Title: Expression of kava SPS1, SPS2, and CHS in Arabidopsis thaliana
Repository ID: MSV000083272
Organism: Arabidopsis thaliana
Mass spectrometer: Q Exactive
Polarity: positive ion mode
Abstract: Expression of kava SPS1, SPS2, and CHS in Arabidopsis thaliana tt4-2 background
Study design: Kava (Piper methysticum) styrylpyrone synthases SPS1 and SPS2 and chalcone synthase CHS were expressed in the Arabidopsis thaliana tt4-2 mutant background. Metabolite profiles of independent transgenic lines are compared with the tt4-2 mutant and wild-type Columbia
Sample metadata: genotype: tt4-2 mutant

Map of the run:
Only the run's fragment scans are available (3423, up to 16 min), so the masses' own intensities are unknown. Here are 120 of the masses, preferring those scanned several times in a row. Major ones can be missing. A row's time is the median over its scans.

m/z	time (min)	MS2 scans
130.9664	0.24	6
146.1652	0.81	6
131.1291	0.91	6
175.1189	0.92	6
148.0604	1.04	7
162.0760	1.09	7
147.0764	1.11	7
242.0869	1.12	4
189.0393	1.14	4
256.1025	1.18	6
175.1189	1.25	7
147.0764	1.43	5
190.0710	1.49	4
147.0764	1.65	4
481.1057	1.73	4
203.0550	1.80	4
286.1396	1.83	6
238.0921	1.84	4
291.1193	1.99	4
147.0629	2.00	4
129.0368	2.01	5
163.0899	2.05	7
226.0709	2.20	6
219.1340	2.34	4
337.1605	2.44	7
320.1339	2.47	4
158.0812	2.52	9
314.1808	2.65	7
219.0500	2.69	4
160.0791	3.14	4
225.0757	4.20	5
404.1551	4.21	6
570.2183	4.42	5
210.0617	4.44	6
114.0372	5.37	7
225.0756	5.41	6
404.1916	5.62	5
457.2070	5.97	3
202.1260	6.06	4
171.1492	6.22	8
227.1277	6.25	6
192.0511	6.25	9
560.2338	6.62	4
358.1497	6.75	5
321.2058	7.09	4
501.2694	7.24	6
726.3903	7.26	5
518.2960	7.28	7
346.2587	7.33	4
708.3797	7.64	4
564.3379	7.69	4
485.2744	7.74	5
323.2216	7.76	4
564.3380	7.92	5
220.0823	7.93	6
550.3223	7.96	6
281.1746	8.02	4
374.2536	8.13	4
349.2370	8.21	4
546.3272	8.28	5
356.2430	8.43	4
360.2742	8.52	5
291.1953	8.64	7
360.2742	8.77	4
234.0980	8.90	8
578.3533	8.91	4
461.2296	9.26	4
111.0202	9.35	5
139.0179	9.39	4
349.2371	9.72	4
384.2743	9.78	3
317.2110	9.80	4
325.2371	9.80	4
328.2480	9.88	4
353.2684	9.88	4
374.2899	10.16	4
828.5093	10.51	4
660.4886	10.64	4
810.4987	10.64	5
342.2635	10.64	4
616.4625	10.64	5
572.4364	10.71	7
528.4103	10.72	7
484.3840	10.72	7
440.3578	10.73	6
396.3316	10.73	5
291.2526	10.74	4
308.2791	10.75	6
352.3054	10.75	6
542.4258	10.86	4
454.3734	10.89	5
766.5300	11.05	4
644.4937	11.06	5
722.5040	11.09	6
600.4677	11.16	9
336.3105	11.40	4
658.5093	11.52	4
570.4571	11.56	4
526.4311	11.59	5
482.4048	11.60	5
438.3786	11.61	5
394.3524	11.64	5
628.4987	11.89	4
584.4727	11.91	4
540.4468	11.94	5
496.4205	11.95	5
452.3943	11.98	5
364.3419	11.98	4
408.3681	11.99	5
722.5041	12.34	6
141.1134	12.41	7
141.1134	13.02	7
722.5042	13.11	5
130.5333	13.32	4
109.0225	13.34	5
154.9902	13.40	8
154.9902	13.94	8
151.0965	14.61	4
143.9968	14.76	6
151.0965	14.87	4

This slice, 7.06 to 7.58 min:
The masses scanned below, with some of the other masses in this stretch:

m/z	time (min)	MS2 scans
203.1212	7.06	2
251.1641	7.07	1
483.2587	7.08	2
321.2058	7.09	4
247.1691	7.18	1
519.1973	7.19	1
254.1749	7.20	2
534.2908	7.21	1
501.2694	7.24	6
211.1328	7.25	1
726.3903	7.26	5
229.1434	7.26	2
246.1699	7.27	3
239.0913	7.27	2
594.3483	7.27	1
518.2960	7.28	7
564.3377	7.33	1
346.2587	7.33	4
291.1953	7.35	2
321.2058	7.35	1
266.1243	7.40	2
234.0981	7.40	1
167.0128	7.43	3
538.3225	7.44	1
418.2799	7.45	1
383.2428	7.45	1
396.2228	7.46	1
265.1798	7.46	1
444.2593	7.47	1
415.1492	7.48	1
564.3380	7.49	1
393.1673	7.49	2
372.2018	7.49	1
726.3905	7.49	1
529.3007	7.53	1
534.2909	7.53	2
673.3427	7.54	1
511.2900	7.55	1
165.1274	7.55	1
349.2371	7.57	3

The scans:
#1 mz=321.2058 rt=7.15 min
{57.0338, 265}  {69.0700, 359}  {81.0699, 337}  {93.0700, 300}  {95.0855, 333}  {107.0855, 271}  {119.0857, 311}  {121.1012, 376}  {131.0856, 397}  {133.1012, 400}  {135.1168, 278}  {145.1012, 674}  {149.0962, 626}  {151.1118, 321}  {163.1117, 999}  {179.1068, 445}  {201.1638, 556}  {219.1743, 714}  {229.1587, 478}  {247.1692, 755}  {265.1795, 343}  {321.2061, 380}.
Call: Composition C19H29O4+; not identified further. Possibly formed in the source. Confidence 0.99.
Assigned peaks:
57.0338 = C3H5O+
69.0700 = C5H9+
81.0699 = C6H9+
93.0700 = C7H9+
95.0855 = C7H11+
107.0855 = C8H11+
119.0857 = C9H11+
121.1012 = C9H13+
131.0856 = C10H11+
133.1012 = C10H13+
135.1168 = C10H15+
145.1012 = C11H13+
149.0962 = C10H13O+
151.1118 = C10H15O+
163.1117 = C11H15O+
179.1068 = C11H15O2+
201.1638 = C15H21+
219.1743 = C15H23O+
229.1587 = C16H21O+ (C3H8O3 lost)
247.1692 = C16H23O2+ (C3H6O2 lost)
265.1795 = C16H25O3+ (C3H4O lost)
321.2061 = C19H29O4+ (precursor)

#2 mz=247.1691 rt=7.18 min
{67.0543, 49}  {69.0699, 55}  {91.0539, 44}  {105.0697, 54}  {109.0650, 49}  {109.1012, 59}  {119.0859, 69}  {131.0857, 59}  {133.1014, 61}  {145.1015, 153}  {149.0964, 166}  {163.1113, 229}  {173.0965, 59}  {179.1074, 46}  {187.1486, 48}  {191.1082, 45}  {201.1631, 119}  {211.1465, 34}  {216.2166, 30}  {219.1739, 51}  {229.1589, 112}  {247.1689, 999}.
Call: Composition C16H23O2+; not identified further. Possibly formed in the source. Confidence 0.99.
Assigned peaks:
67.0543 = C5H7+
69.0699 = C5H9+
91.0539 = C7H7+
105.0697 = C8H9+
109.0650 = C7H9O+
109.1012 = C8H13+
119.0859 = C9H11+
131.0857 = C10H11+
133.1014 = C10H13+
145.1015 = C11H13+
149.0964 = C10H13O+ (C6H10O lost)
163.1113 = C11H15O+ (C5H8O lost)
173.0965 = C12H13O+ (C4H10O lost)
179.1074 = C11H15O2+ (C5H8 lost)
187.1486 = C14H19+ (C2H4O2 lost)
201.1631 = C15H21+ (CH2O2 lost)
219.1739 = C15H23O+ (CO lost)
229.1589 = C16H21O+ (H2O lost)
247.1689 = C16H23O2+ (precursor)

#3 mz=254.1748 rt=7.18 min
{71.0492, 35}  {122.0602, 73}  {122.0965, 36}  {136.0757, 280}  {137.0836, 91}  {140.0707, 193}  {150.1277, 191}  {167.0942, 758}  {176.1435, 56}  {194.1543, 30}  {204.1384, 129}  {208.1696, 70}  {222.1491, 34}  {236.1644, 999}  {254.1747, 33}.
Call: Likely formula C14H23NO3 ([M+H]+, ion C14H24NO3+). Confidence 0.94.
Assigned peaks:
122.0602 = C7H8NO+
136.0757 = C8H10NO+
140.0707 = C7H10NO2+
150.1277 = C10H16N+
167.0942 = C9H13NO2+•
176.1435 = C12H18N+ (C2H6O3 lost)
204.1384 = C13H18NO+
208.1696 = C13H22NO+ (CH2O2 lost)
236.1644 = C14H22NO2+ (H2O lost)
254.1747 = C14H24NO3+ (precursor)

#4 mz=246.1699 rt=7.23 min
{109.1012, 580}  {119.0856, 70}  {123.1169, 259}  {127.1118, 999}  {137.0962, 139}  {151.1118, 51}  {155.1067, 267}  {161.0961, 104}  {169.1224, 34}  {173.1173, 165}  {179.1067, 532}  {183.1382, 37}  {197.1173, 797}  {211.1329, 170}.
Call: Composition C12H24NO4+; not identified further. Confidence 1.00. Likely class: Keto acids and derivatives.
Assigned peaks:
109.1012 = C8H13+
119.0856 = C9H11+
123.1169 = C9H15+
127.1118 = C8H15O+
137.0962 = C9H13O+
151.1118 = C10H15O+
155.1067 = C9H15O2+ (C3H9NO2 lost)
161.0961 = C11H13O+
173.1173 = C9H17O3+ (C3H7NO lost)
179.1067 = C11H15O2+
197.1173 = C11H17O3+
211.1329 = C12H19O3+ (H2O + NH3 lost)

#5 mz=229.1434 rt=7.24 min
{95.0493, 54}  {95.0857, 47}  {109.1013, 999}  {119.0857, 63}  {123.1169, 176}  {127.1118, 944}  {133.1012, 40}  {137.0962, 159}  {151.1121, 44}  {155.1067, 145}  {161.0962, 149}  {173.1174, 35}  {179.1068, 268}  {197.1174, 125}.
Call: Likely formula C12H20O4 ([M+H]+, ion C12H21O4+). Confidence 0.99. Likely class: Keto acids and derivatives.
Assigned peaks:
95.0493 = C6H7O+
95.0857 = C7H11+
109.1013 = C8H13+
119.0857 = C9H11+
123.1169 = C9H15+
127.1118 = C8H15O+
133.1012 = C10H13+
137.0962 = C9H13O+ (C3H8O3 lost)
151.1121 = C10H15O+ (C2H6O3 lost)
155.1067 = C9H15O2+ (C3H6O2 lost)
161.0962 = C11H13O+
179.1068 = C11H15O2+
197.1174 = C11H17O3+ (CH4O lost)

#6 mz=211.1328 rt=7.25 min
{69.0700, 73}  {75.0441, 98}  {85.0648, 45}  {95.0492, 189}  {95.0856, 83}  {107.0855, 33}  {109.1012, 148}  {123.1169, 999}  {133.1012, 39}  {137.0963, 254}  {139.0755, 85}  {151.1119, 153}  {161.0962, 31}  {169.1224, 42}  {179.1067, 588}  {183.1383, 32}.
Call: Comes out with scan 5, and the two masses fit one molecule, C12H20O4, as [M+H]+ there and [M+H-H2O]+ here. So this ion is probably C12H19O3+.
Assigned peaks:
69.0700 = C5H9+
75.0441 = C3H7O2+
85.0648 = C5H9O+
95.0492 = C6H7O+
95.0856 = C7H11+
109.1012 = C8H13+
123.1169 = C9H15+ (C3H4O3 lost)
137.0963 = C9H13O+ (C3H6O2 lost)
139.0755 = C8H11O2+ (C4H8O lost)
151.1119 = C10H15O+ (C2H4O2 lost)
169.1224 = C10H17O2+ (C2H2O lost)
179.1067 = C11H15O2+ (CH4O lost)

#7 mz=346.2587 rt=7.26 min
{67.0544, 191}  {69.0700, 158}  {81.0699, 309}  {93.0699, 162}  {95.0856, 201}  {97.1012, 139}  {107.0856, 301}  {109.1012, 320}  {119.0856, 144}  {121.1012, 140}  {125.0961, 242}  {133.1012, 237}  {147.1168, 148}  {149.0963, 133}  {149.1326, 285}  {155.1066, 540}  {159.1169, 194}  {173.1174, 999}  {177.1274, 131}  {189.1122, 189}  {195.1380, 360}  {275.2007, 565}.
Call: Likely formula C18H32O5 ([M+NH4]+, ion C18H36NO5+). Confidence 0.99. Likely class: Fatty Acyls.
Assigned peaks:
67.0544 = C5H7+
69.0700 = C5H9+
81.0699 = C6H9+
93.0699 = C7H9+
95.0856 = C7H11+
97.1012 = C7H13+
107.0856 = C8H11+
109.1012 = C8H13+
119.0856 = C9H11+
121.1012 = C9H13+
125.0961 = C8H13O+
133.1012 = C10H13+
147.1168 = C11H15+
149.0963 = C10H13O+
149.1326 = C11H17+
155.1066 = C9H15O2+
159.1169 = C12H15+
173.1174 = C9H17O3+
177.1274 = C12H17O+
189.1122 = C9H17O4+
275.2007 = C18H27O2+

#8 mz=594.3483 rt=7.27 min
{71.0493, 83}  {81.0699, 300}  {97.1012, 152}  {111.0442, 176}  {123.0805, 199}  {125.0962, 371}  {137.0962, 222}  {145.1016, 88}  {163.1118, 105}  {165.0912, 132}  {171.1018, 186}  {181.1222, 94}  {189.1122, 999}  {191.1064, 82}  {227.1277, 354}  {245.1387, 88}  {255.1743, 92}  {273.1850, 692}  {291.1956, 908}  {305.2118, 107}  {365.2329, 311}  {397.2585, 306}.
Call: Likely formula C28H48O12 ([M+NH4]+, ion C28H52NO12+). Confidence 0.98.
Assigned peaks:
71.0493 = C4H7O+
81.0699 = C6H9+
97.1012 = C7H13+
111.0442 = C6H7O2+
123.0805 = C8H11O+
125.0962 = C8H13O+
137.0962 = C9H13O+
145.1016 = C11H13+
163.1118 = C11H15O+
165.0912 = C10H13O2+
171.1018 = C9H15O3+
181.1222 = C11H17O2+
189.1122 = C9H17O4+
191.1064 = C12H15O2+
227.1277 = C12H19O4+
245.1387 = C12H21O5+
255.1743 = C18H23O+
273.1850 = C18H25O2+
291.1956 = C18H27O3+
305.2118 = C19H29O3+
397.2585 = C22H37O6+

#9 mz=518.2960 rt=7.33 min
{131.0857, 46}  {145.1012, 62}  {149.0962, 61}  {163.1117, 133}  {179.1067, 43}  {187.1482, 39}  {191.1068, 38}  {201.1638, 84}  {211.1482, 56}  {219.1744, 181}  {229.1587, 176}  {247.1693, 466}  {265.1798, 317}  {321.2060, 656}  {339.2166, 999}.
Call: Likely formula C25H40O10 ([M+NH4]+, ion C25H44NO10+). Confidence 1.00. Likely class: Fatty Acyls.
Assigned peaks:
131.0857 = C10H11+
145.1012 = C11H13+
149.0962 = C10H13O+
163.1117 = C11H15O+
179.1067 = C11H15O2+
201.1638 = C15H21+
211.1482 = C16H19+
219.1744 = C15H23O+
229.1587 = C16H21O+
247.1693 = C16H23O2+
265.1798 = C16H25O3+
321.2060 = C19H29O4+
339.2166 = C19H31O5+

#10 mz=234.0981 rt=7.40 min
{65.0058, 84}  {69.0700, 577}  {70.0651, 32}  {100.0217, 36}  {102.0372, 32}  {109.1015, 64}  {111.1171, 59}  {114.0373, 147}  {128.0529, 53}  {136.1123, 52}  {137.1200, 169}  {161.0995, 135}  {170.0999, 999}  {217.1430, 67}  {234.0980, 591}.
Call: Level 3: C10H19NOS2 | [M+H]+ | 1-isothiocyanato-8-methanesulfinyloctane or isomer | CS(=O)CCCCCCCCN=C=S. Class: Sulfoxides.
Assigned peaks:
114.0373 = C5H8NS+
128.0529 = C6H10NS+
136.1123 = C9H14N+
161.0995 = C8H17OS+ (C2H3NS lost)
170.0999 = C9H16NS+ (CH4OS lost)
234.0980 = C10H20NOS2+ (precursor)

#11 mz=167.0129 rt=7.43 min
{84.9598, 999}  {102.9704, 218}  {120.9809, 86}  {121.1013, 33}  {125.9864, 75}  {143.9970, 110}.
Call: Likely inorganic or metal-containing ion. Confidence 0.80.

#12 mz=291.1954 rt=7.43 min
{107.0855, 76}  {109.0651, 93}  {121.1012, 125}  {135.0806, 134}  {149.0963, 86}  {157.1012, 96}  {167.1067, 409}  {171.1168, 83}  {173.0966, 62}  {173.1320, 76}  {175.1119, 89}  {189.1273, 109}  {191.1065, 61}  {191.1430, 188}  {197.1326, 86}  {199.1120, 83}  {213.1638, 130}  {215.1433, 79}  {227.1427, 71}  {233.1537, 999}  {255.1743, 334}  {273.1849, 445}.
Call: Composition C18H27O3+; not identified further. Confidence 1.00.
Assigned peaks:
107.0855 = C8H11+
109.0651 = C7H9O+
121.1012 = C9H13+
135.0806 = C9H11O+
149.0963 = C10H13O+
157.1012 = C12H13+
167.1067 = C10H15O2+
171.1168 = C13H15+
173.0966 = C12H13O+
173.1320 = C13H17+
175.1119 = C12H15O+
189.1273 = C13H17O+
191.1065 = C12H15O2+
191.1430 = C13H19O+
197.1326 = C15H17+
213.1638 = C16H21+ (C2H6O3 lost)
215.1433 = C15H19O+ (C3H8O2 lost)
227.1427 = C16H19O+
233.1537 = C15H21O2+ (C3H6O lost)
255.1743 = C18H23O+ (2 H2O lost)
273.1849 = C18H25O2+ (H2O lost)

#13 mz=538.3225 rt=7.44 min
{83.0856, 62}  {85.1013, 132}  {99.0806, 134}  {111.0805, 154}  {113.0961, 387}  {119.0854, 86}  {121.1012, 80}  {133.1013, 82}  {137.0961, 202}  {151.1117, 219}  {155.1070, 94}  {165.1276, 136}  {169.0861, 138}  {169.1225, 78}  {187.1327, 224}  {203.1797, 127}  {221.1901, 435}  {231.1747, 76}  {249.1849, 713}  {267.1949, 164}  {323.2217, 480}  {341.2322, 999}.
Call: Likely formula C25H44O11 ([M+NH4]+, ion C25H48NO11+). Confidence 0.92.
Assigned peaks:
83.0856 = C6H11+
85.1013 = C6H13+
99.0806 = C6H11O+
111.0805 = C7H11O+
113.0961 = C7H13O+
119.0854 = C9H11+
121.1012 = C9H13+
133.1013 = C10H13+
137.0961 = C9H13O+
151.1117 = C10H15O+
155.1070 = C9H15O2+
165.1276 = C11H17O+
169.0861 = C9H13O3+
169.1225 = C10H17O2+
187.1327 = C10H19O3+
203.1797 = C15H23+
221.1901 = C15H25O+
231.1747 = C16H23O+
249.1849 = C16H25O2+
267.1949 = C16H27O3+
341.2322 = C19H33O5+

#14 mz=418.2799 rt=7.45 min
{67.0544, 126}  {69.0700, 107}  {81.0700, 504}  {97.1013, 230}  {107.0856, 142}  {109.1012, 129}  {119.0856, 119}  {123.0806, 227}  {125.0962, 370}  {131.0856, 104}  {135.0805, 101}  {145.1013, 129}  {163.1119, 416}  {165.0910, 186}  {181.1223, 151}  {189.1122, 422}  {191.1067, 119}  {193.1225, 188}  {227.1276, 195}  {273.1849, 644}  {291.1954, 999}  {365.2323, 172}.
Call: Likely formula C21H36O7 ([M+NH4]+, ion C21H40NO7+). Confidence 0.98.
Assigned peaks:
67.0544 = C5H7+
69.0700 = C5H9+
81.0700 = C6H9+
97.1013 = C7H13+
107.0856 = C8H11+
109.1012 = C8H13+
119.0856 = C9H11+
123.0806 = C8H11O+
125.0962 = C8H13O+
131.0856 = C10H11+
135.0805 = C9H11O+
145.1013 = C11H13+
163.1119 = C11H15O+
165.0910 = C10H13O2+
181.1223 = C11H17O2+
189.1122 = C9H17O4+
191.1067 = C12H15O2+
193.1225 = C12H17O2+
227.1276 = C12H19O4+
273.1849 = C18H25O2+
291.1954 = C18H27O3+
365.2323 = C21H33O5+ (2 H2O + NH3 lost)

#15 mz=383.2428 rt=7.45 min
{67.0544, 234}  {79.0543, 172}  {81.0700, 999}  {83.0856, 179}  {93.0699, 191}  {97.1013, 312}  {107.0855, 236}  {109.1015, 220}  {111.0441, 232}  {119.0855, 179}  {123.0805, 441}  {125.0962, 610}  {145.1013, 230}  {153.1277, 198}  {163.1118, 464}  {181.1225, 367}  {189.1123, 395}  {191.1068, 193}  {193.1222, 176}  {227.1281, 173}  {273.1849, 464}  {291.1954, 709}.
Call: Appears at about the same time as scan 14, and together they fit one molecule, C21H36O7, as [M+NH4]+ there and [M+H-H2O]+ here. So this ion is probably C21H35O6+.
Assigned peaks:
67.0544 = C5H7+
79.0543 = C6H7+
81.0700 = C6H9+
83.0856 = C6H11+
93.0699 = C7H9+
97.1013 = C7H13+
107.0855 = C8H11+
109.1015 = C8H13+
111.0441 = C6H7O2+
119.0855 = C9H11+
123.0805 = C8H11O+
125.0962 = C8H13O+
145.1013 = C11H13+
153.1277 = C10H17O+
163.1118 = C11H15O+
181.1225 = C11H17O2+
189.1123 = C9H17O4+
191.1068 = C12H15O2+
193.1222 = C12H17O2+
227.1281 = C12H19O4+
273.1849 = C18H25O2+
291.1954 = C18H27O3+ (C3H8O3 lost)

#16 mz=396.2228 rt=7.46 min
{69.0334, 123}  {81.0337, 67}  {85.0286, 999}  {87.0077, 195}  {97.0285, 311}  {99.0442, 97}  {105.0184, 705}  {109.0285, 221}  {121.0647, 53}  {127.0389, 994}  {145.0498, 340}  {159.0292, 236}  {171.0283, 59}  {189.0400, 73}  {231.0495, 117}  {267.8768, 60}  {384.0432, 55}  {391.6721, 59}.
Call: Likely formula C17H30O9 ([M+NH4]+, ion C17H34NO9+). Confidence 0.99. Likely class: Fatty Acyls.
Assigned peaks:
69.0334 = C4H5O+
81.0337 = C5H5O+
85.0286 = C4H5O2+
87.0077 = C3H3O3+
97.0285 = C5H5O2+
99.0442 = C5H7O2+
105.0184 = C3H5O4+
109.0285 = C6H5O2+
121.0647 = C8H9O+
127.0389 = C6H7O3+
145.0498 = C6H9O4+
159.0292 = C6H7O5+
171.0283 = C7H7O5+
189.0400 = C7H9O6+
Chance of each structure for C17H30O9 [M+NH4]+:
CCCCCCCCOC1OC(COC(=O)CC(=O)O)C(O)C(O)C1O (in silico), p=0.17
none of these, p=0.83

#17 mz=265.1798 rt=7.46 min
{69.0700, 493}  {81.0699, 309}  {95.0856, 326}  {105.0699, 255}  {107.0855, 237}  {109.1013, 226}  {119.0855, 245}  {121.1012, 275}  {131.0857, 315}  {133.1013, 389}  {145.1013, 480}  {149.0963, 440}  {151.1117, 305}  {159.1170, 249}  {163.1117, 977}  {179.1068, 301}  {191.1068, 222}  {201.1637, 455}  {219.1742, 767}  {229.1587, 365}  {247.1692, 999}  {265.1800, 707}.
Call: Composition C16H25O3+; not identified further. Confidence 1.00.
Assigned peaks:
69.0700 = C5H9+
81.0699 = C6H9+
95.0856 = C7H11+
105.0699 = C8H9+
107.0855 = C8H11+
109.1013 = C8H13+
119.0855 = C9H11+
121.1012 = C9H13+
131.0857 = C10H11+
133.1013 = C10H13+
145.1013 = C11H13+
149.0963 = C10H13O+
151.1117 = C10H15O+
159.1170 = C12H15+
163.1117 = C11H15O+
179.1068 = C11H15O2+ (C5H10O lost)
191.1068 = C12H15O2+ (C4H10O lost)
201.1637 = C15H21+ (CH2O2 + H2O lost)
219.1742 = C15H23O+ (CH2O2 lost)
229.1587 = C16H21O+ (2 H2O lost)
247.1692 = C16H23O2+ (H2O lost)
265.1800 = C16H25O3+ (precursor)

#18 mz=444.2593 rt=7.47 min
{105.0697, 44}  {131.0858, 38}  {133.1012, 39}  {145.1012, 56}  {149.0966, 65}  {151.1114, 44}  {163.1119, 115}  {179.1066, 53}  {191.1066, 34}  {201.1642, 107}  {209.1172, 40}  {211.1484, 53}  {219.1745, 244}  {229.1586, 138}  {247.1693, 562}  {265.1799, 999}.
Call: Likely formula C22H34O8 ([M+NH4]+, ion C22H38NO8+). Confidence 0.97.
Assigned peaks:
105.0697 = C8H9+
145.1012 = C11H13+
149.0966 = C10H13O+
151.1114 = C10H15O+
163.1119 = C11H15O+
179.1066 = C11H15O2+
201.1642 = C15H21+
211.1484 = C16H19+
219.1745 = C15H23O+
229.1586 = C16H21O+
247.1693 = C16H23O2+
265.1799 = C16H25O3+
Chance of each structure for C22H34O8 [M+NH4]+:
CCC=CCC1C(=O)C=CC1CCCCCC(=O)OC1OC(CO)C(O)C(O)C1O (in silico), p=0.12
Cichorioside N, C=CC1(C)CC(O)C2C(C)C(=O)CC2C1C(C)=COC1OC(CO)C(O)C(O)C1O, p=0.04
CC1=CCC(OC2OC(CO)C(O)C(O)C2O)C(C)=CC2(C)OC(=O)C(C)C2CC1, p=0.04
none of these, p=0.80

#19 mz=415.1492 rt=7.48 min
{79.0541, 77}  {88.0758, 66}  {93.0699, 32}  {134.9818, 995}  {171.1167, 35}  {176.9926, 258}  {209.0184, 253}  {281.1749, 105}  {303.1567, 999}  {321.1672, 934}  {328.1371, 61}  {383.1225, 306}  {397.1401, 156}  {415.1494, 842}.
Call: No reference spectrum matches. Ranked ion formulas (unconfirmed): C17H29NaO8P+, score 0.50; C18H29ClNaO7+, score 0.08. If right, neutral C17H29O8P, [M+Na]+. Under C17H29NaO8P+: fragment formulas: 383.1225 C16H25NaO7P+, 321.1672 C16H26NaO5+, 281.1749 C16H25O4+, 209.0184 C4H11NaO6P+, 176.9926 C3H7NaO5P+, 134.9818 CH5NaO4P+, 79.0541 C6H7+. Losses from the precursor: H2O to 397.1401, CH4O to 383.1225.

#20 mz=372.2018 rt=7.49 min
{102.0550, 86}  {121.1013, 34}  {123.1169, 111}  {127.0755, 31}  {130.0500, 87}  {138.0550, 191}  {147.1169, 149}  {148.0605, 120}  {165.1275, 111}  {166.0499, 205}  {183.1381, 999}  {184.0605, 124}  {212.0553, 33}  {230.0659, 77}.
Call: Composition C18H30NO7+; not identified further. Confidence 0.95. Likely class: Carboxylic acids and derivatives.
Assigned peaks:
102.0550 = C4H8NO2+
123.1169 = C9H15+
130.0500 = C5H8NO3+
138.0550 = C7H8NO2+
147.1169 = C11H15+
148.0605 = C5H10NO4+
165.1275 = C11H17O+
166.0499 = C8H8NO3+
183.1381 = C11H19O2+
184.0605 = C8H10NO4+
230.0659 = C9H12NO6+

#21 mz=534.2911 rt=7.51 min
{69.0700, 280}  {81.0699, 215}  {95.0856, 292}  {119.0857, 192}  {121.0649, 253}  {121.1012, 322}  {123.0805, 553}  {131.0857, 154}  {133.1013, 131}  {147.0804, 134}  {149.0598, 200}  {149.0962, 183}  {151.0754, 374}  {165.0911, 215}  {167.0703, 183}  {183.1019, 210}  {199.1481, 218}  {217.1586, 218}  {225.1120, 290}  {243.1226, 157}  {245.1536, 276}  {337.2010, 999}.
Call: Likely formula C25H40O11 ([M+NH4]+, ion C25H44NO11+). Confidence 0.97.
Assigned peaks:
69.0700 = C5H9+
81.0699 = C6H9+
95.0856 = C7H11+
119.0857 = C9H11+
121.0649 = C8H9O+
121.1012 = C9H13+
123.0805 = C8H11O+
131.0857 = C10H11+
133.1013 = C10H13+
147.0804 = C10H11O+
149.0598 = C9H9O2+
149.0962 = C10H13O+
151.0754 = C9H11O2+
165.0911 = C10H13O2+
167.0703 = C9H11O3+
183.1019 = C10H15O3+
199.1481 = C15H19+
217.1586 = C15H21O+
225.1120 = C12H17O4+
243.1226 = C12H19O5+
245.1536 = C16H21O2+
337.2010 = C19H29O5+

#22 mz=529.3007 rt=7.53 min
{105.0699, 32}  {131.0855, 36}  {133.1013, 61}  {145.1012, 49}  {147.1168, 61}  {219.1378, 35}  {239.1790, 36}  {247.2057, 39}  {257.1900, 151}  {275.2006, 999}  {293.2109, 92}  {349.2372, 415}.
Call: Likely formula C27H44O10 ([M+H]+, ion C27H45O10+). Confidence 0.97. Likely class: Fatty Acyls.
Assigned peaks:
133.1013 = C10H13+
145.1012 = C11H13+
147.1168 = C11H15+
257.1900 = C18H25O+
275.2006 = C18H27O2+
293.2109 = C18H29O3+
349.2372 = C21H33O4+

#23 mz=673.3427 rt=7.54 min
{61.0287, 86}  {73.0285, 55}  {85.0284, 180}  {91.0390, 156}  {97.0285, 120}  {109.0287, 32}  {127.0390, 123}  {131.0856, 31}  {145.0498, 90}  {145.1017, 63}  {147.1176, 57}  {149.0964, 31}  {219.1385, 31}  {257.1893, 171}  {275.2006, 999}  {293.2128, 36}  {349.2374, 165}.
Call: Composition C33H53O14+; not identified further. Confidence 0.99.
Assigned peaks:
61.0287 = C2H5O2+
73.0285 = C3H5O2+
85.0284 = C4H5O2+
91.0390 = C3H7O3+
97.0285 = C5H5O2+
127.0390 = C6H7O3+
145.0498 = C6H9O4+
145.1017 = C11H13+
147.1176 = C11H15+
257.1893 = C18H25O+
275.2006 = C18H27O2+
349.2374 = C21H33O4+

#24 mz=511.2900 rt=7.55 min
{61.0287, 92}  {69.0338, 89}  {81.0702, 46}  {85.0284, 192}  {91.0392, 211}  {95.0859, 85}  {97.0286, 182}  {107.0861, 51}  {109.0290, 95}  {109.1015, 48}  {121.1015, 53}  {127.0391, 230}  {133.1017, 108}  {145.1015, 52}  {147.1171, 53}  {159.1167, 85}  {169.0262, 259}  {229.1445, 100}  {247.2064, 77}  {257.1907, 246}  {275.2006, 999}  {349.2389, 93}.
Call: Composition C27H43O9+; not identified further. Confidence 0.96.
Assigned peaks:
61.0287 = C2H5O2+
69.0338 = C4H5O+
81.0702 = C6H9+
85.0284 = C4H5O2+
91.0392 = C3H7O3+
95.0859 = C7H11+
97.0286 = C5H5O2+
107.0861 = C8H11+
109.0290 = C6H5O2+
109.1015 = C8H13+
121.1015 = C9H13+
127.0391 = C6H7O3+
133.1017 = C10H13+
145.1015 = C11H13+
147.1171 = C11H15+
159.1167 = C12H15+
229.1445 = C12H21O4+
247.2064 = C17H27O+
257.1907 = C18H25O+
275.2006 = C18H27O2+
Chance of each structure for C27H44O10 [M+H-H2O]+:
CCC=CCC1C(=O)C=CC1CCCCCCCC(=O)OCC(O)COC1OC(CO)C(O)C(O)C1O, p=0.13
none of these, p=0.87

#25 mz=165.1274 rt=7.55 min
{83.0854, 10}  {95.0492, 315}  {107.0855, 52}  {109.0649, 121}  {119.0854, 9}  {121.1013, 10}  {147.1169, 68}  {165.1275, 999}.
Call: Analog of Cashmeran (CC1C(C)(C)C2=C(C(=O)CCC2)C1(C)C); mass difference -42.0470, -C3H6. That gives C11H16O ([M+H]+). The scaffold is a hypothesis.
Assigned peaks:
95.0492 = C6H7O+ (C5H10 lost)
107.0855 = C8H11+ (C3H6O lost)
109.0649 = C7H9O+ (C4H8 lost)
119.0854 = C9H11+ (C2H6O lost)
121.1013 = C9H13+ (C2H4O lost)
147.1169 = C11H15+ (H2O lost)
165.1275 = C11H17O+ (precursor)

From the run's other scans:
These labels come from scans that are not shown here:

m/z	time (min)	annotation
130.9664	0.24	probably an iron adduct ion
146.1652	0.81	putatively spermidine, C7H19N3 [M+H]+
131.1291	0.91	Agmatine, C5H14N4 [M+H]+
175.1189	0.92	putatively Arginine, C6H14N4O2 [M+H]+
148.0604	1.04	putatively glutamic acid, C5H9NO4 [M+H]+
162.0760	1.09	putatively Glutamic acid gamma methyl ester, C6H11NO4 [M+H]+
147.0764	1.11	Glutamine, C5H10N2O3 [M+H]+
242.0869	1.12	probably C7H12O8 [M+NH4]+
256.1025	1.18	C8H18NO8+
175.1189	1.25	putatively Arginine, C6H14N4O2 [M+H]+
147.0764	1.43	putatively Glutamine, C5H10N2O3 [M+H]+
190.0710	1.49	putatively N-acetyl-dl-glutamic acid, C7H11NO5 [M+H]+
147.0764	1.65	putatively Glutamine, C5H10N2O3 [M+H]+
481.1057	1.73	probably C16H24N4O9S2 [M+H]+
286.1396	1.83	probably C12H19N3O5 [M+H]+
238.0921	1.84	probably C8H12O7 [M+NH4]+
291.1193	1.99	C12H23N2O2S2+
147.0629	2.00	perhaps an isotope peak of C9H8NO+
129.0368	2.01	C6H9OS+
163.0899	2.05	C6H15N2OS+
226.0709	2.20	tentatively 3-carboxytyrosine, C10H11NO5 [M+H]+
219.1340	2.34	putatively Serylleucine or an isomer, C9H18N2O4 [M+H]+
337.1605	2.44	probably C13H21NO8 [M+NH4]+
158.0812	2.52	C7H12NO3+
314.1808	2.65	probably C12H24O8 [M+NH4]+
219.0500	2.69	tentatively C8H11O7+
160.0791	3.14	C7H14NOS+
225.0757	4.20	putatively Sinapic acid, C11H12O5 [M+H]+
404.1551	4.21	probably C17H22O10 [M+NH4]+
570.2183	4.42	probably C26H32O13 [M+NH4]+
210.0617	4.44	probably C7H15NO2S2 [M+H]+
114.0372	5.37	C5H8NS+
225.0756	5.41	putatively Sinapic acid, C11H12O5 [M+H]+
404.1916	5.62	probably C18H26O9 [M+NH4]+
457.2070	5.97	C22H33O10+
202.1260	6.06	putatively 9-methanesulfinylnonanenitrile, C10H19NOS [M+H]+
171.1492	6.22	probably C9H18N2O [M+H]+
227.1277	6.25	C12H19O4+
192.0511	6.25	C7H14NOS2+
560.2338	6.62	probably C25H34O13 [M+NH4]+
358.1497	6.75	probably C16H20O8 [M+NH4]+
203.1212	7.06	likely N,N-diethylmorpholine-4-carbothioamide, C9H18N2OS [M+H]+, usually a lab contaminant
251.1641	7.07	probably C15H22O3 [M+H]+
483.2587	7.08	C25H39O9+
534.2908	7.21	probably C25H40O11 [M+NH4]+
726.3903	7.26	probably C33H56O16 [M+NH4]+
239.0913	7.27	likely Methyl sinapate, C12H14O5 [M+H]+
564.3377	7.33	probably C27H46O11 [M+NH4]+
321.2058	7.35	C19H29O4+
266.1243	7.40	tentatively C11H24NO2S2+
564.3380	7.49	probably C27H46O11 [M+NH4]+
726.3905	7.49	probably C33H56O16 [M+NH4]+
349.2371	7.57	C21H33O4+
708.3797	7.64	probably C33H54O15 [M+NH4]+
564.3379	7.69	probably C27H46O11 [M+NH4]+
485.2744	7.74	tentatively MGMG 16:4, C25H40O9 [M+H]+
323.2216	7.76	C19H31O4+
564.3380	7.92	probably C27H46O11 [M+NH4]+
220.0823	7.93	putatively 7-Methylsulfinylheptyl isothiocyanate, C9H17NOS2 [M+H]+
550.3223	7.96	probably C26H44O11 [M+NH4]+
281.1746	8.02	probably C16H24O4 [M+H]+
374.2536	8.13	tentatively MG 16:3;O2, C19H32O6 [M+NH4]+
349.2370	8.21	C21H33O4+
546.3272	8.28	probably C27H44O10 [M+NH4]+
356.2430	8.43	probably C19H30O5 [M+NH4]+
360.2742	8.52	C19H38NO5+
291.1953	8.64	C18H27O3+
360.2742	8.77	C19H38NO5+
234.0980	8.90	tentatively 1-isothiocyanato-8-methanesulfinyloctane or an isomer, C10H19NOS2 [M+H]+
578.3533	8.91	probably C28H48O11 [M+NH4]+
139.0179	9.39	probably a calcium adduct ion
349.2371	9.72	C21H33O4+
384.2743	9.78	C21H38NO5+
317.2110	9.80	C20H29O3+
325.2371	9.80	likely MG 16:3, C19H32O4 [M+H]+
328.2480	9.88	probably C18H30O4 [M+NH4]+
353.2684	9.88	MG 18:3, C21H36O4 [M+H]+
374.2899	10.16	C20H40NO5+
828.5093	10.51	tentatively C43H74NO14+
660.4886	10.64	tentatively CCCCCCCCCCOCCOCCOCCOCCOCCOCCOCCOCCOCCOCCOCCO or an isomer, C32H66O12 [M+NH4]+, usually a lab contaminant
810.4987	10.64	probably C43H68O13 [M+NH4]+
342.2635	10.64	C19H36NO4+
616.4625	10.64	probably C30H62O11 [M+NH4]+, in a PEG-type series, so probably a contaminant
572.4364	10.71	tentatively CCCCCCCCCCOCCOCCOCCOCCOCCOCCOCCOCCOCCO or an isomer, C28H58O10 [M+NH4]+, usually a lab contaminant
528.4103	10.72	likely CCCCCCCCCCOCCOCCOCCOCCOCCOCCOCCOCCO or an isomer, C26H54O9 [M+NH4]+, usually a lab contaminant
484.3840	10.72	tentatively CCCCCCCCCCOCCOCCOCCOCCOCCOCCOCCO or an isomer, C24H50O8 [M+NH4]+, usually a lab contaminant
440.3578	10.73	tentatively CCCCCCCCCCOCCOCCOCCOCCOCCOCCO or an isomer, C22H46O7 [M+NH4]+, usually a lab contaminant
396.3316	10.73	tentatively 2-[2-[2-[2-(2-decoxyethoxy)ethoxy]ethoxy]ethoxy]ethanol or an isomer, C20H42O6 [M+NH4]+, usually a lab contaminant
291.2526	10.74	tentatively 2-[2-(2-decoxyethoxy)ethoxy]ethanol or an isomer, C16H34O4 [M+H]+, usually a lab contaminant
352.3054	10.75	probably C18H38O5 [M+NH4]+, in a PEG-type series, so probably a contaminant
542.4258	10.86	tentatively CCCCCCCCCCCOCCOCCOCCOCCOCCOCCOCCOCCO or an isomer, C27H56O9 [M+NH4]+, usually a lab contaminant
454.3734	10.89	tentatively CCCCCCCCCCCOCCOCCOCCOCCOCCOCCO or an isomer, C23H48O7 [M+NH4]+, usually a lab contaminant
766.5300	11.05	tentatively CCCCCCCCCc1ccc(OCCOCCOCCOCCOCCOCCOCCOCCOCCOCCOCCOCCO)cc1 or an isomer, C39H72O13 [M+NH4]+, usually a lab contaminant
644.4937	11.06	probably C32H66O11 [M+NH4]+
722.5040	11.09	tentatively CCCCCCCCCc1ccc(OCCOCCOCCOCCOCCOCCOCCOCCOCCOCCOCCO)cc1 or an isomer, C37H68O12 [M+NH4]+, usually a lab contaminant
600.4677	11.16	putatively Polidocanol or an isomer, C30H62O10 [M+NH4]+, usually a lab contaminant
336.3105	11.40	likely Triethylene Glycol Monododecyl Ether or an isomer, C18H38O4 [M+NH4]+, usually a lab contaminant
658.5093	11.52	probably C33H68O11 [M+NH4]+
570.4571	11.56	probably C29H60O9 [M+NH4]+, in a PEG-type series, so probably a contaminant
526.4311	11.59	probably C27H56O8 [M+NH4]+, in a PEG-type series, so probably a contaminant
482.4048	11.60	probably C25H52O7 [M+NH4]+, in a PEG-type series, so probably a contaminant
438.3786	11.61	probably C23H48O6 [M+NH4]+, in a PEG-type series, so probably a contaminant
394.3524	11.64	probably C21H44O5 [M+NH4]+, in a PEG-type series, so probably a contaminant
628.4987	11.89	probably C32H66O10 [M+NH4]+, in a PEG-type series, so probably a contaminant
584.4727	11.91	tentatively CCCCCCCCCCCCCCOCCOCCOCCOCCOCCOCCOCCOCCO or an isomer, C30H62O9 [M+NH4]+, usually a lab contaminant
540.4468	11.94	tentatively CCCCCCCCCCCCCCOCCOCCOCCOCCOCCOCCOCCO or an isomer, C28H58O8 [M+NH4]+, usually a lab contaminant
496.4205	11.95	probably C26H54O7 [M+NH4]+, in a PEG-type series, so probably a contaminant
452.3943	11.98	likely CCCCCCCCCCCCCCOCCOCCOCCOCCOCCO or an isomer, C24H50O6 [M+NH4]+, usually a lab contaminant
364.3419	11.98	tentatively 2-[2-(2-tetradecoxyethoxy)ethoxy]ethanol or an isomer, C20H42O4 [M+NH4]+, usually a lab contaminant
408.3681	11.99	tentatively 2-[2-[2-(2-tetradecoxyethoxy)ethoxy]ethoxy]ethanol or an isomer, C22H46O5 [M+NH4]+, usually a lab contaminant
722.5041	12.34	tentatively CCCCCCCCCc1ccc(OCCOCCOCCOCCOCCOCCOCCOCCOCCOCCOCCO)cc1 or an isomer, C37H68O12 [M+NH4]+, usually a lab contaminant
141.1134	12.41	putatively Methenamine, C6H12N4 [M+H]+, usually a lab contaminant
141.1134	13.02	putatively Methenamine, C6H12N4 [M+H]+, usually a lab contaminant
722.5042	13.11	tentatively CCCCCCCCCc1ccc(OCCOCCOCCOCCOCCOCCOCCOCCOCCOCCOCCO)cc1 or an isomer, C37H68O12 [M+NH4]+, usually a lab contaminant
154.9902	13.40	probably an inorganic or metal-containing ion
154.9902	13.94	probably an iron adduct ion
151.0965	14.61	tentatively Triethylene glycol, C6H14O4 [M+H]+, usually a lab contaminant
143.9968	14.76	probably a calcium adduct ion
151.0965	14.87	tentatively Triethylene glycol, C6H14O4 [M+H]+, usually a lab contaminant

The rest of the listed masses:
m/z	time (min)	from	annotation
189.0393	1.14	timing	probably [M+H-2H2O]+ of the molecule that gives 242.0869 (C7H12O8)
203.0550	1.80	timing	probably [M+H-H2O]+ of the molecule that gives 238.0921 (C8H12O7)
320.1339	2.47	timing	probably [M+H]+ of the molecule that gives 337.1605 (C13H21NO8)
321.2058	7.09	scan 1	C19H29O4+
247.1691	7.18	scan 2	C16H23O2+
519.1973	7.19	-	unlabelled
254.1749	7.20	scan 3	probably C14H23NO3 [M+H]+
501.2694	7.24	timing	probably [M+H]+ of the molecule that gives 518.2960 (C25H40O10)
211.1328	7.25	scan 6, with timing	probably [M+H-H2O]+ of the molecule that gives 229.1434 (C12H20O4)
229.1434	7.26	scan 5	probably C12H20O4 [M+H]+
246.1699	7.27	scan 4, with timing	probably [M+NH4]+ of the molecule that gives 229.1434 (C12H20O4)
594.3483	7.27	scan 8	probably C28H48O12 [M+NH4]+
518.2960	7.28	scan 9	probably C25H40O10 [M+NH4]+
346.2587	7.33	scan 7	probably C18H32O5 [M+NH4]+
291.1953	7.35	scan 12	C18H27O3+
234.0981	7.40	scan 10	tentatively 1-isothiocyanato-8-methanesulfinyloctane or an isomer, C10H19NOS2 [M+H]+
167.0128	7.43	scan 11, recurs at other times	probably an inorganic or metal-containing ion (perhaps background, or a peak's tail)
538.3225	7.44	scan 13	probably C25H44O11 [M+NH4]+
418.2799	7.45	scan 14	probably C21H36O7 [M+NH4]+
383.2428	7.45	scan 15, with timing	probably [M+H-H2O]+ of the molecule that gives 418.2799 (C21H36O7)
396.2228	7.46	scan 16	probably C17H30O9 [M+NH4]+
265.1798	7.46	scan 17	C16H25O3+
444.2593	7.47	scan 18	probably C22H34O8 [M+NH4]+
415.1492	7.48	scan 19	unlabelled
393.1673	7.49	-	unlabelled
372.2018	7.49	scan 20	C18H30NO7+
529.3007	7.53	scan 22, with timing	probably [M+H-H2O]+ of the molecule that gives 564.3380 (C27H46O11)
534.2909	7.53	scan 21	probably C25H40O11 [M+NH4]+
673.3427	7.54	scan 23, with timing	probably [M+H-2H2O]+ of the molecule that gives 726.3905 (C33H56O16)
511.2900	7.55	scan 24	C27H43O9+
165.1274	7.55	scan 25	probably C11H16O [M+H]+
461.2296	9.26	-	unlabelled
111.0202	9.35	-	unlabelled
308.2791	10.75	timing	probably [M+NH4]+ of the molecule that gives 291.2526 (tentatively 2-[2-(2-decoxyethoxy)ethoxy]ethanol or an isomer), usually a lab contaminant
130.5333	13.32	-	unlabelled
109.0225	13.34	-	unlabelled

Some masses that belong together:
- At 1.12 min, 2 masses probably come from one molecule, C7H12O8: 242.0869 [M+NH4]+ and 189.0393 [M+H-2H2O]+.
- At 1.84 min, 2 masses probably come from one molecule, C8H12O7: 238.0921 [M+NH4]+ and 203.0550 [M+H-H2O]+.
- At 2.44 min, 2 masses probably come from one molecule, C13H21NO8: 337.1605 [M+NH4]+ and 320.1339 [M+H]+.
- At 7.26 min, 3 masses probably come from one molecule, C12H20O4: 229.1434 [M+H]+, 246.1699 [M+NH4]+ and 211.1328 [M+H-H2O]+.
- At 7.28 min, 2 masses probably come from one molecule, C25H40O10: 518.2960 [M+NH4]+ and 501.2694 [M+H]+.
- At 7.45 min, 2 masses probably come from one molecule, C21H36O7: 418.2799 [M+NH4]+ and 383.2428 [M+H-H2O]+.
- At 7.49 min, 2 masses probably come from one molecule, C27H46O11: 564.3380 [M+NH4]+ and 529.3007 [M+H-H2O]+.
- At 7.49 min, 2 masses probably come from one molecule, C33H56O16: 726.3905 [M+NH4]+ and 673.3427 [M+H-2H2O]+.
- At 10.74 min, 2 masses probably come from one molecule, tentatively 2-[2-(2-decoxyethoxy)ethoxy]ethanol or an isomer (C16H34O4), usually a lab contaminant: 291.2526 [M+H]+ and 308.2791 [M+NH4]+.